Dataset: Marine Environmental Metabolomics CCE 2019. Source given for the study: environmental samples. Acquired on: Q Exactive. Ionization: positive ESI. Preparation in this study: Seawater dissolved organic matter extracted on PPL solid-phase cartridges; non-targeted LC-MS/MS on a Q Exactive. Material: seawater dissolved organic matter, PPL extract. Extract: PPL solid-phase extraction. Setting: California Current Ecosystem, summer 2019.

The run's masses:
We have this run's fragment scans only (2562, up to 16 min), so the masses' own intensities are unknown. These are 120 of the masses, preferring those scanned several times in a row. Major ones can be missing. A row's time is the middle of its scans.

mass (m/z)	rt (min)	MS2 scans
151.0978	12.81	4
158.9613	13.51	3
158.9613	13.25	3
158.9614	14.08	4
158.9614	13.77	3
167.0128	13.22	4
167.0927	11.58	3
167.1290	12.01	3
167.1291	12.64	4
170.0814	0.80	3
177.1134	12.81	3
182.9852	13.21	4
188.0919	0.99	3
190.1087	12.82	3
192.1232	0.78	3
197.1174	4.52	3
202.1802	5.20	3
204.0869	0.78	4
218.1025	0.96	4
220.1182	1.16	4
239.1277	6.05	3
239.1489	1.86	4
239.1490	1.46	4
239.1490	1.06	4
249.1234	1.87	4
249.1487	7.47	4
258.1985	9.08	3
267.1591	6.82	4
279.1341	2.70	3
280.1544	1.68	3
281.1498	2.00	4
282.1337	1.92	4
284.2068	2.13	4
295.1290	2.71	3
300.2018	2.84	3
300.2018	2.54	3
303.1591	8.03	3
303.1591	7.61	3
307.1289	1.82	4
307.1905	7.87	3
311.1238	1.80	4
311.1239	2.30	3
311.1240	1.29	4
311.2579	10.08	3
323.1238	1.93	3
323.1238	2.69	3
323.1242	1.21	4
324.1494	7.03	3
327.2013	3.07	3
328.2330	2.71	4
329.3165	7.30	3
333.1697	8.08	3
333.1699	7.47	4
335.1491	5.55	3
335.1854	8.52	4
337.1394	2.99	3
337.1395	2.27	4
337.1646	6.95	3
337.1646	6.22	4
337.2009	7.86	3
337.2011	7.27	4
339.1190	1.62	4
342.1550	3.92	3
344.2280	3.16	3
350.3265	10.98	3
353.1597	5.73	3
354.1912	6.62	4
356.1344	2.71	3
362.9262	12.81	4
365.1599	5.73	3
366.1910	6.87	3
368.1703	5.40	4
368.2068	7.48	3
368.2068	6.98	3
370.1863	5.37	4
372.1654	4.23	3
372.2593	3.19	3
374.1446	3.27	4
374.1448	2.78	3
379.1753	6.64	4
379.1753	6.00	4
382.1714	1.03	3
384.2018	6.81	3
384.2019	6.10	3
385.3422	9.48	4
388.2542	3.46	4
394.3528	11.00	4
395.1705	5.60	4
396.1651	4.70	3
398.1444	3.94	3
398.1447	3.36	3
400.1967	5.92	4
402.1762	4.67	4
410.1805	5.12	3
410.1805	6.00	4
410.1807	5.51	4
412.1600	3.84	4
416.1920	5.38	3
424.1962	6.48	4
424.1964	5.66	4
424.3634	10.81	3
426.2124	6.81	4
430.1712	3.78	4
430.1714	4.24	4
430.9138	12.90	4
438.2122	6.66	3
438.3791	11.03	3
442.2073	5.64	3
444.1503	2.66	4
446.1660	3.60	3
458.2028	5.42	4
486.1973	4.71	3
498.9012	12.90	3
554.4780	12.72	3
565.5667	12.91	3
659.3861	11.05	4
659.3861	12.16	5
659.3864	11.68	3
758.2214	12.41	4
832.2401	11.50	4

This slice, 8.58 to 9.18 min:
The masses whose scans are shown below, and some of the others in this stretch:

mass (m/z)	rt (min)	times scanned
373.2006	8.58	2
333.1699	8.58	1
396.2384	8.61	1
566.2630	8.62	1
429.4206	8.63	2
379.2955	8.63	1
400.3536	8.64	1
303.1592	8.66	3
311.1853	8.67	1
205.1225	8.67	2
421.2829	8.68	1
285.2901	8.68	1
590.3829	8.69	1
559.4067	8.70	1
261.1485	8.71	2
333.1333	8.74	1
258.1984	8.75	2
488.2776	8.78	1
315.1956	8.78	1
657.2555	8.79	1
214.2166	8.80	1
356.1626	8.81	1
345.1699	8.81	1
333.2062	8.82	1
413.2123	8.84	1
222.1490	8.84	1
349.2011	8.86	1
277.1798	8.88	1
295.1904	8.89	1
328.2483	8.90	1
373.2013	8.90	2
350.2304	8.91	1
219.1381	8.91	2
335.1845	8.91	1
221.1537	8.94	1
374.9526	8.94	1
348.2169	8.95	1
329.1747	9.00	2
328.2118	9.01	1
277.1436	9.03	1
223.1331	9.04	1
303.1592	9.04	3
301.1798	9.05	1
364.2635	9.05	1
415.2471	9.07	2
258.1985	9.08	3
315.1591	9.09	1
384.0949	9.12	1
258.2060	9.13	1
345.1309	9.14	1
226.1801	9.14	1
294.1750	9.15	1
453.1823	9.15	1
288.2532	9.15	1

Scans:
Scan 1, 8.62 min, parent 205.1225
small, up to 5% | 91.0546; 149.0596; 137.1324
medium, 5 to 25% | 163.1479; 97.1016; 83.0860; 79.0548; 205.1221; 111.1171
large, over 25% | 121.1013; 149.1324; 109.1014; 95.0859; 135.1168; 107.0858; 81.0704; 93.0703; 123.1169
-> Composition C13H17O2+; not identified further.
Annotated peaks:
- 79.0548 = C6H7+ (C7H10O2 lost)
- 81.0704 = C6H9+ (C7H8O2 lost)
- 83.0860 = C6H11+ (C7H6O2 lost)
- 91.0546 = C7H7+ (C6H10O2 lost)
- 93.0703 = C7H9+ (C6H8O2 lost)
- 95.0859 = C7H11+ (C6H6O2 lost)
- 97.1016 = C7H13+ (C6H4O2 lost)
- 107.0858 = C8H11+ (C5H6O2 lost)
- 109.1014 = C8H13+ (C5H4O2 lost)
- 123.1169 = C9H15+ (C4H2O2 lost)
- 135.1168 = C10H15+ (C3H2O2 lost)
- 149.1324 = C11H17+ (C2O2 lost)
- 205.1221 = C13H17O2+ (precursor)

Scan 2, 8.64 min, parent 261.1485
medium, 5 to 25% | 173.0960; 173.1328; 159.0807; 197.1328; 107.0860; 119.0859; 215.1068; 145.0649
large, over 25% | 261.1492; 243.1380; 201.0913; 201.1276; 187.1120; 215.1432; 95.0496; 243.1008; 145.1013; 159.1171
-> Composition C16H21O3+; not identified further.
Annotated peaks:
- 95.0496 = C6H7O+ (C10H14O2 lost)
- 107.0860 = C8H11+ (C8H10O3 lost)
- 119.0859 = C9H11+ (C7H10O3 lost)
- 145.0649 = C10H9O+ (C6H12O2 lost)
- 159.0807 = C11H11O+ (C5H10O2 lost)
- 159.1171 = C12H15+ (C4H6O3 lost)
- 173.0960 = C12H13O+ (C4H8O2 lost)
- 173.1328 = C13H17+ (C3H4O3 lost)
- 187.1120 = C13H15O+ (C3H6O2 lost)
- 197.1328 = C15H17+ (CH2O2 + H2O lost)
- 201.0913 = C13H13O2+ (C3H8O lost)
- 201.1276 = C14H17O+ (C2H4O2 lost)
- 215.1068 = C14H15O2+ (C2H6O lost)
- 215.1432 = C15H19O+ (CH2O2 lost)
- 243.1380 = C16H19O2+ (H2O lost)
- 261.1492 = C16H21O3+ (precursor)

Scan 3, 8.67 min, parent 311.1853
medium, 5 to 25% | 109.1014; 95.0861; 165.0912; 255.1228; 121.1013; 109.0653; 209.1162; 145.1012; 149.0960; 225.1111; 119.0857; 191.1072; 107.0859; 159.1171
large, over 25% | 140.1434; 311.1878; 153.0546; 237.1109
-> Likely formula C17H26O5 ([M+H]+, ion C17H27O5+).
Annotated peaks:
- 95.0861 = C7H11+
- 107.0859 = C8H11+
- 109.0653 = C7H9O+
- 109.1014 = C8H13+
- 119.0857 = C9H11+ (C8H16O5 lost)
- 149.0960 = C10H13O+ (C7H14O4 lost)
- 153.0546 = C8H9O3+ (C9H18O2 lost)
- 159.1171 = C12H15+ (C5H12O5 lost)
- 165.0912 = C10H13O2+ (C7H14O3 lost)
- 191.1072 = C12H15O2+ (C5H12O3 lost)
- 255.1228 = C13H19O5+ (C4H8 lost)
- 311.1878 = C17H27O5+ (precursor)

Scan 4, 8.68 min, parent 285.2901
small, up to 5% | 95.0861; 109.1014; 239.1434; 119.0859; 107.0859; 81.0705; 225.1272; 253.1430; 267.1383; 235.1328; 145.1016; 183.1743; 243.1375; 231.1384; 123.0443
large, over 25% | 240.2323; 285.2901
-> Likely N-[3-(Dimethylamino)propyl]dodecanamide, CCCCCCCCCCCC(=O)NCCCN(C)C or a close isomer (C17H36N2O, [M+H]+).
Annotated peaks:
- 240.2323 = C15H30NO+ (C2H7N lost)
- 285.2901 = C17H37N2O+ (precursor)

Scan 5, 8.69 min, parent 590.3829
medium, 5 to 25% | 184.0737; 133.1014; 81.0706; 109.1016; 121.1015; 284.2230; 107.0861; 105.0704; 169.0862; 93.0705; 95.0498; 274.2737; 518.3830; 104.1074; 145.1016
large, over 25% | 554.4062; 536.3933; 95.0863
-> By mass alone: 109.1016 C8H13+, 107.0861 C8H11+, 105.0704 C8H9+, 104.1074 C5H14NO+, 95.0863 C7H11+, 95.0498 C6H7O+, 93.0705 C7H9+, 81.0706 C6H9+. No formula scored well. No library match.

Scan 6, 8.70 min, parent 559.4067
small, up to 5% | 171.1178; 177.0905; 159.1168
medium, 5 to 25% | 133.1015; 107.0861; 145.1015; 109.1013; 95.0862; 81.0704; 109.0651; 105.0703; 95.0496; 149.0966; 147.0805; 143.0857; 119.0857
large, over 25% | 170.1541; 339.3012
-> By mass alone: 149.0966 C10H13O+, 147.0805 C10H11O+, 143.0857 C11H11+, 119.0857 C9H11+, 109.1013 C8H13+, 109.0651 C7H9O+, 107.0861 C8H11+, 105.0703 C8H9+, 95.0862 C7H11+, 95.0496 C6H7O+, 81.0704 C6H9+. Tentative formulas, best first: C28H55N4O7+ 0.28. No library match.

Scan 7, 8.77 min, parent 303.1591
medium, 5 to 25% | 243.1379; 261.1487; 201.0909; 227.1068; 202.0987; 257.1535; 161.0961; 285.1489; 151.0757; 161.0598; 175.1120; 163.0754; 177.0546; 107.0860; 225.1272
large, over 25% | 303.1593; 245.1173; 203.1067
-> Composition C18H23O4+; not identified further.
Annotated peaks:
- 107.0860 = C8H11+ (C10H12O4 lost)
- 151.0757 = C9H11O2+ (C9H12O2 lost)
- 161.0598 = C10H9O2+ (C8H14O2 lost)
- 161.0961 = C11H13O+ (C7H10O3 lost)
- 163.0754 = C10H11O2+ (C8H12O2 lost)
- 175.1120 = C12H15O+ (C6H8O3 lost)
- 177.0546 = C10H9O3+ (C8H14O lost)
- 201.0909 = C13H13O2+ (C5H10O2 lost)
- 202.0987 = C13H14O2+•
- 203.1067 = C13H15O2+ (C5H8O2 lost)
- 225.1272 = C16H17O+ (C2H6O3 lost)
- 227.1068 = C15H15O2+ (C3H8O2 lost)
- 243.1379 = C16H19O2+ (C2H4O2 lost)
- 245.1173 = C15H17O3+ (C3H6O lost)
- 261.1487 = C16H21O3+ (C2H2O lost)
- 285.1489 = C18H21O3+ (H2O lost)
- 303.1593 = C18H23O4+ (precursor)

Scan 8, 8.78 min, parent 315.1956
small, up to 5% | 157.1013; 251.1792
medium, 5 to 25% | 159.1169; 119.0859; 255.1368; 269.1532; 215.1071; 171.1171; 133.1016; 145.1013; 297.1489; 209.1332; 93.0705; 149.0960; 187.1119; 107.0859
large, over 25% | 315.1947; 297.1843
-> Losses from the precursor: CH2O2 + H2O to 251.1792. By mass alone: 171.1171 C13H15+, 159.1169 C12H15+, 157.1013 C12H13+, 119.0859 C9H11+, 107.0859 C8H11+, 93.0705 C7H9+. No formula scored well. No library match.

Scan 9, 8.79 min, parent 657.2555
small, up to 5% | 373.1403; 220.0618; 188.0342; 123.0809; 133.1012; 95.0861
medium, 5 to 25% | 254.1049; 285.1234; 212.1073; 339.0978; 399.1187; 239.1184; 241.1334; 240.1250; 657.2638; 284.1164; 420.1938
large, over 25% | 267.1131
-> Best ion formula, uncertain: C35H37N4O9+.
Annotated peaks:
- 212.1073 = C14H14NO+
- 239.1184 = C15H15N2O+
- 254.1049 = C15H14N2O2+•
- 267.1131 = C16H15N2O2+
- 285.1234 = C16H17N2O3+
- 339.0978 = C18H15N2O5+
- 373.1403 = C19H21N2O6+
- 420.1938 = C24H26N3O4+
- 657.2638 = C35H37N4O9+ (precursor)

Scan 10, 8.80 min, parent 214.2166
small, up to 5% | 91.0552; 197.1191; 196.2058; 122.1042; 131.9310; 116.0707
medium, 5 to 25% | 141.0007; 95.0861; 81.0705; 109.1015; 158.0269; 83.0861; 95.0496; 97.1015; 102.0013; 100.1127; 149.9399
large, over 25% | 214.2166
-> Likely formula C13H27NO ([M+H]+, ion C13H28NO+).
Annotated peaks:
- 81.0705 = C6H9+
- 83.0861 = C6H11+ (C7H17NO lost)
- 95.0861 = C7H11+
- 97.1015 = C7H13+ (C6H15NO lost)
- 100.1127 = C6H14N+ (C7H14O lost)
- 109.1015 = C8H13+
- 196.2058 = C13H26N+ (H2O lost)
- 214.2166 = C13H28NO+ (precursor)

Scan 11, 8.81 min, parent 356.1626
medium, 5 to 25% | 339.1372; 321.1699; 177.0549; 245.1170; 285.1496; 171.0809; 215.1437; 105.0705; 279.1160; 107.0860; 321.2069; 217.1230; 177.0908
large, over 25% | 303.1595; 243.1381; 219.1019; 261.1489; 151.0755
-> Best ion formula, uncertain: C18H27ClNO4+.
Annotated peaks:
- 105.0705 = C8H9+
- 107.0860 = C8H11+
- 151.0755 = C9H11O2+
- 171.0809 = C12H11O+
- 177.0549 = C10H9O3+ (C8H18ClNO lost)
- 177.0908 = C11H13O2+ (C7H14ClNO2 lost)
- 215.1437 = C15H19O+ (C3H8ClNO3 lost)
- 217.1230 = C14H17O2+ (C4H10ClNO2 lost)
- 219.1019 = C13H15O3+ (C5H12ClNO lost)
- 243.1381 = C16H19O2+
- 261.1489 = C16H21O3+ (C2H6ClNO lost)
- 279.1160 = C16H20ClO2+ (C2H7NO2 lost)
- 339.1372 = C18H24ClO4+ (NH3 lost)

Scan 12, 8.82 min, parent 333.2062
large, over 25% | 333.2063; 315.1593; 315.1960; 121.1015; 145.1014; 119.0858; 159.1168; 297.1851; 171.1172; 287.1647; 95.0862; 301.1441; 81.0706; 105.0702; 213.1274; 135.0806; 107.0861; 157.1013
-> Composition C20H29O4+; not identified further.
Annotated peaks:
- 81.0706 = C6H9+
- 95.0862 = C7H11+
- 105.0702 = C8H9+
- 107.0861 = C8H11+
- 119.0858 = C9H11+
- 135.0806 = C9H11O+ (C11H18O3 lost)
- 157.1013 = C12H13+ (C8H16O4 lost)
- 159.1168 = C12H15+ (C8H14O4 lost)
- 171.1172 = C13H15+ (C7H14O4 lost)
- 213.1274 = C15H17O+ (C5H12O3 lost)
- 287.1647 = C18H23O3+ (C2H6O lost)
- 297.1851 = C20H25O2+ (2 H2O lost)
- 315.1960 = C20H27O3+ (H2O lost)
- 333.2063 = C20H29O4+ (precursor)

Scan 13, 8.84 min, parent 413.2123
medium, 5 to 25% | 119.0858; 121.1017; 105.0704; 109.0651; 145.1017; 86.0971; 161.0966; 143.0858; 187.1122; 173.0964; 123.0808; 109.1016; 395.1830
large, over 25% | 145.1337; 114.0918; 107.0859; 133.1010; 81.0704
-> By mass alone: 145.1337 C7H17N2O+, 143.0858 C11H11+, 123.0808 C8H11O+, 119.0858 C9H11+, 114.0918 C6H12NO+, 109.1016 C8H13+, 109.0651 C7H9O+, 107.0859 C8H11+, 105.0704 C8H9+, 86.0971 C5H12N+, 81.0704 C6H9+. Possible markers: 86.0971 (leucine or isoleucine immonium). Tentative formulas, best first: C16H33N2O10+ 0.13. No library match.

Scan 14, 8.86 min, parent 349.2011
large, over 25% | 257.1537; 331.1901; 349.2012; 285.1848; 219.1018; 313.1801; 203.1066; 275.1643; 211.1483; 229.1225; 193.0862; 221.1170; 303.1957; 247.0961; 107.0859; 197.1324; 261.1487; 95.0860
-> Likely formula C20H28O5 ([M+H]+, ion C20H29O5+).
Annotated peaks:
- 95.0860 = C7H11+
- 107.0859 = C8H11+
- 193.0862 = C11H13O3+ (C9H16O2 lost)
- 197.1324 = C15H17+ (C5H12O5 lost)
- 203.1066 = C13H15O2+ (C7H14O3 lost)
- 211.1483 = C16H19+ (C4H10O5 lost)
- 219.1018 = C13H15O3+ (C7H14O2 lost)
- 229.1225 = C15H17O2+ (C5H12O3 lost)
- 257.1537 = C17H21O2+ (C3H8O3 lost)
- 261.1487 = C16H21O3+ (C4H8O2 lost)
- 275.1643 = C17H23O3+ (C3H6O2 lost)
- 303.1957 = C19H27O3+ (CH2O2 lost)
- 313.1801 = C20H25O3+ (2 H2O lost)
- 349.2012 = C20H29O5+ (precursor)

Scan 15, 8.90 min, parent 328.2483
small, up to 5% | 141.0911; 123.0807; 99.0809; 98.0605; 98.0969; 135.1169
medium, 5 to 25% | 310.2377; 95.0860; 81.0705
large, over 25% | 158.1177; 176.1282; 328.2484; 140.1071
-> C18H33NO4, [M+H]+: CC(C)CC1NC(=O)CCCCCCCC(C)OC(=O)CC1O or an isomer (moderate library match).
Annotated peaks:
- 123.0807 = C8H11O+
- 135.1169 = C10H15+ (C8H19NO4 lost)
- 140.1071 = C8H14NO+ (C10H20O3 lost)
- 158.1177 = C8H16NO2+ (C10H18O2 lost)
- 176.1282 = C8H18NO3+ (C10H16O lost)
- 328.2484 = C18H34NO4+ (precursor)

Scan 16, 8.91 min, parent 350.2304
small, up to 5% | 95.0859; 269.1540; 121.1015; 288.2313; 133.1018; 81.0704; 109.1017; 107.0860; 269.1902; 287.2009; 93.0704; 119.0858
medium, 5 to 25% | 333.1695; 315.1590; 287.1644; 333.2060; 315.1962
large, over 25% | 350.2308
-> Comes out with scan 15, and the two masses fit one molecule, C18H33NO4, as [M+H]+ there and [M+Na]+ here. That would make the ion C18H33NNaO4+.
Annotated peaks:
- 81.0704 = C6H9+
- 93.0704 = C7H9+
- 95.0859 = C7H11+
- 107.0860 = C8H11+
- 109.1017 = C8H13+
- 119.0858 = C9H11+
- 288.2313 = C17H31NNaO+ (CH2O3 lost)
- 350.2308 = C18H33NNaO4+ (precursor)

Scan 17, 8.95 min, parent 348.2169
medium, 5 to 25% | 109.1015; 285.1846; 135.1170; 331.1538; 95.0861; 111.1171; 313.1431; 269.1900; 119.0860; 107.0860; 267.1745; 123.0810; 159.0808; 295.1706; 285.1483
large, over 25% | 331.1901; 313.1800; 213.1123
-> Likely formula C20H26O4 ([M+NH4]+, ion C20H30NO4+).
Annotated peaks:
- 95.0861 = C7H11+
- 107.0860 = C8H11+
- 109.1015 = C8H13+
- 111.1171 = C8H15+
- 119.0860 = C9H11+
- 123.0810 = C8H11O+
- 135.1170 = C10H15+
- 159.0808 = C11H11O+ (C9H19NO3 lost)
- 213.1123 = C11H17O4+ (C9H13N lost)
- 267.1745 = C19H23O+
- 295.1706 = C20H23O2+ (2 H2O + NH3 lost)
- 313.1800 = C20H25O3+ (H2O + NH3 lost)

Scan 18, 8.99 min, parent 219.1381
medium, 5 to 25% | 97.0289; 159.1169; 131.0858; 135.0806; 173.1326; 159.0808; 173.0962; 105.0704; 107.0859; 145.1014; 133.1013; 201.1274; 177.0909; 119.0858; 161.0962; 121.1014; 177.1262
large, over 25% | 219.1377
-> Composition C14H19O2+; not identified further.
Annotated peaks:
- 97.0289 = C5H5O2+ (C9H14 lost)
- 105.0704 = C8H9+ (C6H10O2 lost)
- 107.0859 = C8H11+ (C6H8O2 lost)
- 119.0858 = C9H11+ (C5H8O2 lost)
- 131.0858 = C10H11+ (C4H8O2 lost)
- 135.0806 = C9H11O+ (C5H8O lost)
- 159.0808 = C11H11O+ (C3H8O lost)
- 159.1169 = C12H15+ (C2H4O2 lost)
- 161.0962 = C11H13O+ (C3H6O lost)
- 173.0962 = C12H13O+ (C2H6O lost)
- 173.1326 = C13H17+ (CH2O2 lost)
- 177.0909 = C11H13O2+ (C3H6 lost)
- 201.1274 = C14H17O+ (H2O lost)
- 219.1377 = C14H19O2+ (precursor)

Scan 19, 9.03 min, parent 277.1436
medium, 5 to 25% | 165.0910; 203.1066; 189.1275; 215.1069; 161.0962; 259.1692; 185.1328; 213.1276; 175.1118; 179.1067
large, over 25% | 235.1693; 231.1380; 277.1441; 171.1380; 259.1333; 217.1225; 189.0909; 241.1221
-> Composition C16H21O4+; not identified further.
Annotated peaks:
- 161.0962 = C11H13O+ (C5H8O3 lost)
- 165.0910 = C10H13O2+ (C6H8O2 lost)
- 175.1118 = C12H15O+ (C4H6O3 lost)
- 179.1067 = C11H15O2+ (C5H6O2 lost)
- 185.1328 = C14H17+ (C2H4O4 lost)
- 189.0909 = C12H13O2+ (C4H8O2 lost)
- 189.1275 = C13H17O+ (C3H4O3 lost)
- 203.1066 = C13H15O2+ (C3H6O2 lost)
- 213.1276 = C15H17O+ (CH2O2 + H2O lost)
- 215.1069 = C14H15O2+ (C2H6O2 lost)
- 217.1225 = C14H17O2+ (C2H4O2 lost)
- 231.1380 = C15H19O2+ (CH2O2 lost)
- 259.1333 = C16H19O3+ (H2O lost)
- 277.1441 = C16H21O4+ (precursor)

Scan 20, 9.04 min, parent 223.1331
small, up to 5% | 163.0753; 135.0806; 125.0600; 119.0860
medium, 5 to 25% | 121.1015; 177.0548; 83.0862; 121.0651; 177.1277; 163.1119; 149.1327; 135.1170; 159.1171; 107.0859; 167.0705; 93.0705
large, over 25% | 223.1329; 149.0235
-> Likely formula C13H18O3 ([M+H]+, ion C13H19O3+).
Annotated peaks:
- 83.0862 = C6H11+ (C7H8O3 lost)
- 93.0705 = C7H9+ (C6H10O3 lost)
- 107.0859 = C8H11+ (C5H8O3 lost)
- 119.0860 = C9H11+ (C4H8O3 lost)
- 121.0651 = C8H9O+ (C5H10O2 lost)
- 125.0600 = C7H9O2+ (C6H10O lost)
- 135.0806 = C9H11O+ (C4H8O2 lost)
- 135.1170 = C10H15+ (C3H4O3 lost)
- 149.1327 = C11H17+ (C2H2O3 lost)
- 159.1171 = C12H15+ (CH2O2 + H2O lost)
- 163.0753 = C10H11O2+ (C3H8O lost)
- 163.1119 = C11H15O+ (C2H4O2 lost)
- 167.0705 = C9H11O3+ (C4H8 lost)
- 177.1277 = C12H17O+ (CH2O2 lost)
- 223.1329 = C13H19O3+ (precursor)

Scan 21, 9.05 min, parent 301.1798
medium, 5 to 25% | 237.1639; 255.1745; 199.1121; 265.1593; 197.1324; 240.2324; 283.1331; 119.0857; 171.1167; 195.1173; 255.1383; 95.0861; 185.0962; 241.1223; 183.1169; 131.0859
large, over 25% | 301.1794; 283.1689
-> Composition C19H25O3+; not identified further.
Annotated peaks:
- 95.0861 = C7H11+
- 119.0857 = C9H11+ (C10H14O3 lost)
- 131.0859 = C10H11+ (C9H14O3 lost)
- 171.1167 = C13H15+ (C6H10O3 lost)
- 183.1169 = C14H15+ (C5H10O3 lost)
- 185.0962 = C13H13O+ (C6H12O2 lost)
- 195.1173 = C15H15+ (C4H10O3 lost)
- 197.1324 = C15H17+ (C4H8O3 lost)
- 199.1121 = C14H15O+ (C5H10O2 lost)
- 237.1639 = C18H21+ (CH2O2 + H2O lost)
- 241.1223 = C16H17O2+ (C3H8O lost)
- 255.1383 = C17H19O2+ (C2H6O lost)
- 255.1745 = C18H23O+ (CH2O2 lost)
- 265.1593 = C19H21O+ (2 H2O lost)
- 301.1794 = C19H25O3+ (precursor)

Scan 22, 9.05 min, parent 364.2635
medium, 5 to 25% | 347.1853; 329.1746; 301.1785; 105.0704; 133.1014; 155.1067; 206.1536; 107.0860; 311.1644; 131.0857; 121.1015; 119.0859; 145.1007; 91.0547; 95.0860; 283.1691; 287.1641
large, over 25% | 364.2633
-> By mass alone: 131.0857 C10H11+, 119.0859 C9H11+, 107.0860 C8H11+, 105.0704 C8H9+, 95.0860 C7H11+, 91.0547 C7H7+. Possible markers: 91.0547 (benzyl or tropylium). No formula scored well. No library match.

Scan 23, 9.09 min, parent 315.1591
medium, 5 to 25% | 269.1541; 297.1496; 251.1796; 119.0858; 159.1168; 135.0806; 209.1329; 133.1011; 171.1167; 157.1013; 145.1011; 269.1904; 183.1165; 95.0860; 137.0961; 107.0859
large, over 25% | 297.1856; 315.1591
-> Composition C19H23O4+; not identified further.
Annotated peaks:
- 95.0860 = C7H11+
- 107.0859 = C8H11+
- 119.0858 = C9H11+ (C10H12O4 lost)
- 135.0806 = C9H11O+ (C10H12O3 lost)
- 137.0961 = C9H13O+ (C10H10O3 lost)
- 157.1013 = C12H13+ (C7H10O4 lost)
- 159.1168 = C12H15+ (C7H8O4 lost)
- 171.1167 = C13H15+ (C6H8O4 lost)
- 183.1165 = C14H15+ (C5H8O4 lost)
- 209.1329 = C16H17+ (C3H6O4 lost)
- 269.1541 = C18H21O2+ (CH2O2 lost)
- 297.1496 = C19H21O3+ (H2O lost)
- 315.1591 = C19H23O4+ (precursor)

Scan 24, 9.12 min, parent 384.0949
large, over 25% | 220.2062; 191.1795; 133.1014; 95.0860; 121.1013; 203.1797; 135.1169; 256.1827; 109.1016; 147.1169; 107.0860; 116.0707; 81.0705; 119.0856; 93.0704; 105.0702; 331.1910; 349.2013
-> By mass alone: 147.1169 C11H15+, 135.1169 C10H15+, 119.0856 C9H11+, 116.0707 C5H10NO2+, 109.1016 C8H13+, 107.0860 C8H11+, 105.0702 C8H9+, 95.0860 C7H11+, 93.0704 C7H9+, 81.0705 C6H9+. No formula scored well. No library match.

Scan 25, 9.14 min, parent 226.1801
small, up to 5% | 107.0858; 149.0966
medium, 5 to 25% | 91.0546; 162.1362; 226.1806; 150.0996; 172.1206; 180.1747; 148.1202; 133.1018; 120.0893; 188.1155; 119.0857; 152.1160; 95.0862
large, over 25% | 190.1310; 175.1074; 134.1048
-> Composition C13H24NO2+; not identified further. A better scan would help confirm this. Much of the strong signal is not assigned to this ion.

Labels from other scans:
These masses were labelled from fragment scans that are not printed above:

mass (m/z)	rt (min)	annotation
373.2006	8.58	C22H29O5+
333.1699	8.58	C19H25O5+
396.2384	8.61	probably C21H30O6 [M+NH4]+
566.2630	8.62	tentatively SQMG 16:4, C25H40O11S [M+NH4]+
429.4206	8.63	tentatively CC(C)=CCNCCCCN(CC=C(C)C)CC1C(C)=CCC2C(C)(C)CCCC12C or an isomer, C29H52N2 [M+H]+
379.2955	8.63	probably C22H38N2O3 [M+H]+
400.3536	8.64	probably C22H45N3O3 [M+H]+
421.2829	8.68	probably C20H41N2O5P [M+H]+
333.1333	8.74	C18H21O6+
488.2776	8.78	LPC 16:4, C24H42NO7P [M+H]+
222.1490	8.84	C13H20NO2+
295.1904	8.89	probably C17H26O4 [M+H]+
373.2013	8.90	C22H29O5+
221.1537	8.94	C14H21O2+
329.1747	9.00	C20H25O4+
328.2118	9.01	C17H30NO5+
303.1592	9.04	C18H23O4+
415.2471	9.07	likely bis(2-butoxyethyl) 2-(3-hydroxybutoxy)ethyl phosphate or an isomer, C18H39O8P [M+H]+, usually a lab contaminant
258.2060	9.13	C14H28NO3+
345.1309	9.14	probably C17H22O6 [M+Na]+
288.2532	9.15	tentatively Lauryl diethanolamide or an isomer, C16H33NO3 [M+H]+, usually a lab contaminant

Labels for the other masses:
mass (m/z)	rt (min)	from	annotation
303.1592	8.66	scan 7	C18H23O4+
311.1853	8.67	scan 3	probably C17H26O5 [M+H]+
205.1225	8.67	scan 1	C13H17O2+
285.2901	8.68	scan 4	likely N-[3-(Dimethylamino)propyl]dodecanamide or an isomer, C17H36N2O [M+H]+, usually a lab contaminant
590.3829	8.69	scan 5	unknown
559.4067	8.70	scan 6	unknown
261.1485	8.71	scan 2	C16H21O3+
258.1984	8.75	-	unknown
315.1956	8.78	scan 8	unknown
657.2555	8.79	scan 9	tentatively C35H37N4O9+
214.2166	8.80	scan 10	probably C13H27NO [M+H]+
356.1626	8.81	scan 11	tentatively C18H27ClNO4+
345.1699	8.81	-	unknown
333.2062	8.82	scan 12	C20H29O4+
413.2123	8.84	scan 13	unknown
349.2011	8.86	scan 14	probably C20H28O5 [M+H]+
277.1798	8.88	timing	probably [M+H-H2O]+ of the molecule that gives 295.1904 (C17H26O4)
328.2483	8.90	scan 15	tentatively CC(C)CC1NC(=O)CCCCCCCC(C)OC(=O)CC1O or an isomer, C18H33NO4 [M+H]+
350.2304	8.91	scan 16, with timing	probably [M+Na]+ of the molecule that gives 328.2483 (tentatively CC(C)CC1NC(=O)CCCCCCCC(C)OC(=O)CC1O or an isomer)
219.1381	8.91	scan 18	C14H19O2+
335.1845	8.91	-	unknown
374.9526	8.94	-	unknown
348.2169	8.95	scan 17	probably C20H26O4 [M+NH4]+
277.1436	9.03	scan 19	C16H21O4+
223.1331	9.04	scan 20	probably C13H18O3 [M+H]+
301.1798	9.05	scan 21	C19H25O3+
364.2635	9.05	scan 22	unknown
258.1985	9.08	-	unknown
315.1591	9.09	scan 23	C19H23O4+
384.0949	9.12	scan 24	unknown
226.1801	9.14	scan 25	probably C13H24NO2+ (the spectrum may be mixed)
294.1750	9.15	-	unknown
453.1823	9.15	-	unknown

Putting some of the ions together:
- At 8.89 min, 2 masses probably come from one molecule, C17H26O4: 295.1904 [M+H]+ and 277.1798 [M+H-H2O]+.
- At 8.90 min, 2 masses probably come from one molecule, tentatively CC(C)CC1NC(=O)CCCCCCCC(C)OC(=O)CC1O or an isomer (C18H33NO4): 328.2483 [M+H]+ and 350.2304 [M+Na]+.